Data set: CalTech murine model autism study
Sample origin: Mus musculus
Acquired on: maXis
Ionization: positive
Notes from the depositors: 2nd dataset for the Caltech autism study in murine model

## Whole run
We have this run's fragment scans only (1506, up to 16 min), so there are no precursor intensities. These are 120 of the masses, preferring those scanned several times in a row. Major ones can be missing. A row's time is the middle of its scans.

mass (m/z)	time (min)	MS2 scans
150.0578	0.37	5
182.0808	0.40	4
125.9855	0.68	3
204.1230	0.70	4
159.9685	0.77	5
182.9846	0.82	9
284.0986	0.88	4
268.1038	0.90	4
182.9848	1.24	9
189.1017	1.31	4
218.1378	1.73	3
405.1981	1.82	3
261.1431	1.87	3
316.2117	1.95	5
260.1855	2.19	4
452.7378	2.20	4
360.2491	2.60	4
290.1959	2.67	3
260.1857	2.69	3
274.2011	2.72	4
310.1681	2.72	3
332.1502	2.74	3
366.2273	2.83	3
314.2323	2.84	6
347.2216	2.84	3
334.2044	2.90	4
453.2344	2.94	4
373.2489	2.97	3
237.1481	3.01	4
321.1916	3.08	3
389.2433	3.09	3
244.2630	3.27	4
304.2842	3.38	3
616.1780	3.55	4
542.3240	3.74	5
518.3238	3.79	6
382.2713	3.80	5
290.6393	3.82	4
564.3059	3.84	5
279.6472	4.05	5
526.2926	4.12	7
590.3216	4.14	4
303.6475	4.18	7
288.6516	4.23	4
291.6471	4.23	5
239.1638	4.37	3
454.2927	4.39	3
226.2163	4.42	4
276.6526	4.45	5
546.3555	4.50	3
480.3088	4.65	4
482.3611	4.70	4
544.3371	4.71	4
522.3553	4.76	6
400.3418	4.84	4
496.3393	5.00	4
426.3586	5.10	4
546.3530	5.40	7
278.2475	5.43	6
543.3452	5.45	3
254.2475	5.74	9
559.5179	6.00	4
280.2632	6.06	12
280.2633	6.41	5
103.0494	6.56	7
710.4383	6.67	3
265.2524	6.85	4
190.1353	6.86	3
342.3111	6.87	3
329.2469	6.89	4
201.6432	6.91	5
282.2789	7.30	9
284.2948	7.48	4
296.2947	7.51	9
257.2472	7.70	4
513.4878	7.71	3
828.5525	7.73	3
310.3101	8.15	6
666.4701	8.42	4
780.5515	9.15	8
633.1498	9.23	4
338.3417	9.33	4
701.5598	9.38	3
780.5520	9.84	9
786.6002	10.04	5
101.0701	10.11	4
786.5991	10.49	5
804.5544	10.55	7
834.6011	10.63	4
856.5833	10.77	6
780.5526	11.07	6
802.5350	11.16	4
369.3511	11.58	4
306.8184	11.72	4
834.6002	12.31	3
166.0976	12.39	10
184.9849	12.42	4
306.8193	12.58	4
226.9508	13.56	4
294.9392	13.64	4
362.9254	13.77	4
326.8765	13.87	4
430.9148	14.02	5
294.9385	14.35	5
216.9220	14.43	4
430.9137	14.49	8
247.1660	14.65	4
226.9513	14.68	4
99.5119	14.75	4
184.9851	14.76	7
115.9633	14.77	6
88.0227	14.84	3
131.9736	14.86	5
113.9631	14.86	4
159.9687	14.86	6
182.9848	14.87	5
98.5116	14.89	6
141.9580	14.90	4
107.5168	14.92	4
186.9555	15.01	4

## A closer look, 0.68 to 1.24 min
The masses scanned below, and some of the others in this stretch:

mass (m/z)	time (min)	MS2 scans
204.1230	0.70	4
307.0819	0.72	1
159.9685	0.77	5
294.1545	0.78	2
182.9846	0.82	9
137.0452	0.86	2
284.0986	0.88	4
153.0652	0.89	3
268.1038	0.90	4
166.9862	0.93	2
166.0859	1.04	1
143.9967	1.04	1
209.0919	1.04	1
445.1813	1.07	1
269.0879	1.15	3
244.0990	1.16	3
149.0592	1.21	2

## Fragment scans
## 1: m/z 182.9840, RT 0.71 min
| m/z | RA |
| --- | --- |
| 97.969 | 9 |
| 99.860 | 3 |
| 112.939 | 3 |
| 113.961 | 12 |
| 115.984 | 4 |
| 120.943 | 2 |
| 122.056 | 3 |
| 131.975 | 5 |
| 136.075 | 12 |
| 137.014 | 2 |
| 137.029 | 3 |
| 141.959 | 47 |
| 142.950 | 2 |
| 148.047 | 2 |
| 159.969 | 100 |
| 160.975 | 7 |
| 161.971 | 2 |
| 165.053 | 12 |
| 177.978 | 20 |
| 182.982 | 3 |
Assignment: Likely inorganic or metal-containing ion. (p = 0.80)

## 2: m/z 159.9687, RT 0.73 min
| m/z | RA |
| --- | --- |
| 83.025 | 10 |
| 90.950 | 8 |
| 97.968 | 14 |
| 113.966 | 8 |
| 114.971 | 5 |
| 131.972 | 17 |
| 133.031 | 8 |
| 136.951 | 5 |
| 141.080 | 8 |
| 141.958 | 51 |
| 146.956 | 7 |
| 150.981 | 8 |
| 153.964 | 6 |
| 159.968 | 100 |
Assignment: Likely inorganic or metal-containing ion. (p = 0.65)

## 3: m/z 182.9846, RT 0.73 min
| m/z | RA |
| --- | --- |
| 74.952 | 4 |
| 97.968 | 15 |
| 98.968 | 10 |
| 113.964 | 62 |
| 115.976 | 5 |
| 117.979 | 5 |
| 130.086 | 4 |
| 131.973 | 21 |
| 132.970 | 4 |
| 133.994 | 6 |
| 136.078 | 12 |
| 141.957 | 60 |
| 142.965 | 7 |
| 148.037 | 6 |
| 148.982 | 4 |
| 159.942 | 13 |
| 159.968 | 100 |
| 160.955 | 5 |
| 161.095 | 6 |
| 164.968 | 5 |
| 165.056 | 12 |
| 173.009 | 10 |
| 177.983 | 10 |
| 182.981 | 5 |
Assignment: Likely inorganic or metal-containing ion. (p = 0.80)

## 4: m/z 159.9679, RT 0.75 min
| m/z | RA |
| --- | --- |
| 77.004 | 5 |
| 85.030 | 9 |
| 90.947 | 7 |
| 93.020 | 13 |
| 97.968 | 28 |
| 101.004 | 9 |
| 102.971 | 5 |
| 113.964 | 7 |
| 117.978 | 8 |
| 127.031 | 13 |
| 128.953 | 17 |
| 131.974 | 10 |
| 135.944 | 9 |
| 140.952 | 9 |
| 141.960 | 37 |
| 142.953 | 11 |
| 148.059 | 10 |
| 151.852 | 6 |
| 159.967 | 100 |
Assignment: Likely inorganic or metal-containing ion. (p = 0.65)

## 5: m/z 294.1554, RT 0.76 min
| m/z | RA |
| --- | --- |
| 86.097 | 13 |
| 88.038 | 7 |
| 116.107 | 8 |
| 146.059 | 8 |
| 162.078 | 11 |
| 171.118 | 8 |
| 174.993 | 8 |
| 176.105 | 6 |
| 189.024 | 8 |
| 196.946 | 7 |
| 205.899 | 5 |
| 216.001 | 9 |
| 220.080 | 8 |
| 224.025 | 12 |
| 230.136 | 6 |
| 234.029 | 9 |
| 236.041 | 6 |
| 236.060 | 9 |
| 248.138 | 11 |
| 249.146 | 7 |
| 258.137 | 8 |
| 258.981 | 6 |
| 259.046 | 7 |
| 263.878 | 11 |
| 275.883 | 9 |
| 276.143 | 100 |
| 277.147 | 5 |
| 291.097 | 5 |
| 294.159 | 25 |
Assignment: Tentative composition C12H24NO7+. (p = 0.57).
Annotated peaks: 116.107 C6H14NO+ loss of C6H10O6; 146.059 C9H8NO+; 220.080 C8H14NO6+ loss of C4H10O; 276.143 C12H22NO6+ loss of H2O

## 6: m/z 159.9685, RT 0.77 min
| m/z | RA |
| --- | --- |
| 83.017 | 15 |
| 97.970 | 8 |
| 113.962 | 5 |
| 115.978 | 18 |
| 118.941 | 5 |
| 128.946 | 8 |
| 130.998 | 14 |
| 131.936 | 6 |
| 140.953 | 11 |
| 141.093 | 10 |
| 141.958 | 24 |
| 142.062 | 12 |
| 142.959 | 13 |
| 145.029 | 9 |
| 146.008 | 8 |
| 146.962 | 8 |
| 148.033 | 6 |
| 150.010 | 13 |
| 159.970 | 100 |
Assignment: Losses from the precursor: H2O to 141.958, C2H4 to 131.936, CO2 to 115.978, CH2O2 to 113.962.

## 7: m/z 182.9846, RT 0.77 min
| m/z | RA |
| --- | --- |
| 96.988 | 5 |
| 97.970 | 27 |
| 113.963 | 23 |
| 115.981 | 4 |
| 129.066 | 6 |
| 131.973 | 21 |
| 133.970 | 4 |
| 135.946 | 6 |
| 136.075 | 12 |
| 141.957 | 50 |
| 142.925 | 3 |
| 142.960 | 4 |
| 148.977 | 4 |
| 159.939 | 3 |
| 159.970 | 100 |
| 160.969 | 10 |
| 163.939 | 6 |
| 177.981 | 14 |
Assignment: Likely inorganic or metal-containing ion. (p = 0.80)

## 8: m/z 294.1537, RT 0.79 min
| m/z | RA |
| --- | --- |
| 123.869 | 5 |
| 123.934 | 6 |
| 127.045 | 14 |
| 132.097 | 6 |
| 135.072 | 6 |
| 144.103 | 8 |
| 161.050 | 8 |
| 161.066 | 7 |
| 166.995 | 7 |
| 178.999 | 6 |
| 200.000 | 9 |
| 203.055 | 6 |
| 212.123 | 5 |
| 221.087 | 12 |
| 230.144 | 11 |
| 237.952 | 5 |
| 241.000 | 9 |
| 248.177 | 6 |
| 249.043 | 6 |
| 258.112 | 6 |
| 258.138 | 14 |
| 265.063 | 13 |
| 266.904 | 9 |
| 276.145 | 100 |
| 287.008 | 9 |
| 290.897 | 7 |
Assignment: Tentative composition C12H24NO7+. A better scan would help confirm this.

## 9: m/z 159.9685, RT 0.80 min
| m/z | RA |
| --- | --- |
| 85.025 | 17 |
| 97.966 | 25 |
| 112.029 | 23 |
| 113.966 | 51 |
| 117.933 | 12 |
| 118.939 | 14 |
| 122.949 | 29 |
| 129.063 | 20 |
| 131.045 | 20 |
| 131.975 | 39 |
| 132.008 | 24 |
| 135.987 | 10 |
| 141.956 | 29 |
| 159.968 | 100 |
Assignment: Likely inorganic or metal-containing ion. (p = 0.65)

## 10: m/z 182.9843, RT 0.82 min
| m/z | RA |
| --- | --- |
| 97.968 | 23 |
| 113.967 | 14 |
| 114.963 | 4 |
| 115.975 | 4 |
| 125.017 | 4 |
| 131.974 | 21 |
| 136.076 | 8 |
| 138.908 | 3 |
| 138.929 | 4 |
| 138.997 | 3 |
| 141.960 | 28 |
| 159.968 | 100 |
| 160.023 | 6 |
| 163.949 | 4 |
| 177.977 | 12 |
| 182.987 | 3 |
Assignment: Likely inorganic or metal-containing ion. (p = 0.80)

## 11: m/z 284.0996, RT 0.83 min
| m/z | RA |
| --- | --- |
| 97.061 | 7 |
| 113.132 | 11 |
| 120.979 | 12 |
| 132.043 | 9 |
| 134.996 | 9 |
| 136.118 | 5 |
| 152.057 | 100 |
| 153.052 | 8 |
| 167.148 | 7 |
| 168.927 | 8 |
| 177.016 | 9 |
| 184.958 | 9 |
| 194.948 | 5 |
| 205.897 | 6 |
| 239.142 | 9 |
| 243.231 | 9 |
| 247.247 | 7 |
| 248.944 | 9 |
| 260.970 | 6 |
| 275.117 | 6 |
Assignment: C10H14N5O5+; most likely C10H13N5O5 as [M+H]+. No structure assigned. A better scan would help confirm this. (p = 0.89).
Annotated peaks: 152.057 C5H6N5O+ loss of C5H8O4
Candidates for C10H13N5O5 [M+H]+, with the chance of each: Guanosine, Nc1nc2c(ncn2C2OC(CO)C(O)C2O)c(=O)[nH]1 (0.09); Nc1[nH]c(=O)nc2c1ncn2C1(O)C(O)COC1CO (0.03); other (0.88)

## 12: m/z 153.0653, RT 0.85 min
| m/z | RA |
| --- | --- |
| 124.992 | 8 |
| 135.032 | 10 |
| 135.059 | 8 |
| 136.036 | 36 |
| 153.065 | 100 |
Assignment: C7H9N2O2+; most likely C7H8N2O2 as [M+H]+. No structure assigned.

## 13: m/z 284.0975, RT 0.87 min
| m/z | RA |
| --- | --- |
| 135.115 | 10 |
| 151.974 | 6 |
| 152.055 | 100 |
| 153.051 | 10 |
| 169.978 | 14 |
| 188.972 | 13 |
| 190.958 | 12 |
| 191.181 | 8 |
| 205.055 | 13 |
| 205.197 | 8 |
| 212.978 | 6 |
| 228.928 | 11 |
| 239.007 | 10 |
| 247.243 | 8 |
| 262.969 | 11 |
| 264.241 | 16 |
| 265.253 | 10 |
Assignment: Composition C10H14N5O5+; not identified further. A better scan would help confirm this.

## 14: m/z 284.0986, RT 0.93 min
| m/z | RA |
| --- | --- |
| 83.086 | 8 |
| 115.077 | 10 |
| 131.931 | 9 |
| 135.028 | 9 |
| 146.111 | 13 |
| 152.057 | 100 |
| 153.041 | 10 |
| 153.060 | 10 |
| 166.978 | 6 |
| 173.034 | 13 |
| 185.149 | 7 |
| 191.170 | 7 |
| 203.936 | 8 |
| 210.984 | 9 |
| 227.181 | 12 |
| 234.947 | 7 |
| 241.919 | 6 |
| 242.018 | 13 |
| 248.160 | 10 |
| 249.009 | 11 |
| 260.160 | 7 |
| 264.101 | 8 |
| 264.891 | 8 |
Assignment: Composition C10H14N5O5+; not identified further. (p = 0.93).
Annotated peaks: 83.086 C6H11+; 135.028 C4H7O5+ loss of C6H7N5; 152.057 C5H6N5O+ loss of C5H8O4; 153.041 C5H5N4O2+ loss of C5H9NO3; 173.034 C9H5N2O2+
Candidates for C10H13N5O5 [M+H]+, with the chance of each: Crotonoside, Nc1nc(O)nc2c1ncn2C1OC(CO)C(O)C1O (0.11); Guanosine, Nc1nc2c(ncn2C2OC(CO)C(O)C2O)c(=O)[nH]1 (0.03); other (0.86)

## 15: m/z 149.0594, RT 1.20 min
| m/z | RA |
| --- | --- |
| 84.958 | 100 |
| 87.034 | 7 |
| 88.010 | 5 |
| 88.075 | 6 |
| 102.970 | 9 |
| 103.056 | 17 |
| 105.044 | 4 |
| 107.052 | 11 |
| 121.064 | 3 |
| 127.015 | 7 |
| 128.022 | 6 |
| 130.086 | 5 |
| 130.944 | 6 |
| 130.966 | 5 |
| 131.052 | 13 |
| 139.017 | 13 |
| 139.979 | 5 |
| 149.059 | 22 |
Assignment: Composition C9H9O2+; not identified further. A better scan would help confirm this. Much of the strong signal is not assigned to this ion.

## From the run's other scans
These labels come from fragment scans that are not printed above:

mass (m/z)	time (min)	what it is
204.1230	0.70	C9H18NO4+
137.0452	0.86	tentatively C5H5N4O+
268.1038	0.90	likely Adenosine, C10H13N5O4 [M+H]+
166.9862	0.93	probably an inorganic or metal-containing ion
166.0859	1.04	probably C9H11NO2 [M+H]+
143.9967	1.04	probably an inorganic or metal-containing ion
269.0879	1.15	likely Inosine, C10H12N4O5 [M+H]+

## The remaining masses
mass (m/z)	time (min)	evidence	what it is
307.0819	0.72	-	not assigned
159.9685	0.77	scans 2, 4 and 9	probably an inorganic or metal-containing ion
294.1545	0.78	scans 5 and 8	tentatively C12H24NO7+
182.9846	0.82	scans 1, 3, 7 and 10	probably an inorganic or metal-containing ion
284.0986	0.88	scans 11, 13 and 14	probably C10H13N5O5 [M+H]+
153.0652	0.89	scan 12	probably C7H8N2O2 [M+H]+
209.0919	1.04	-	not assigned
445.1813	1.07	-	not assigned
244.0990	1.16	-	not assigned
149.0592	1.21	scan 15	probably C9H9O2+ (the spectrum may be mixed)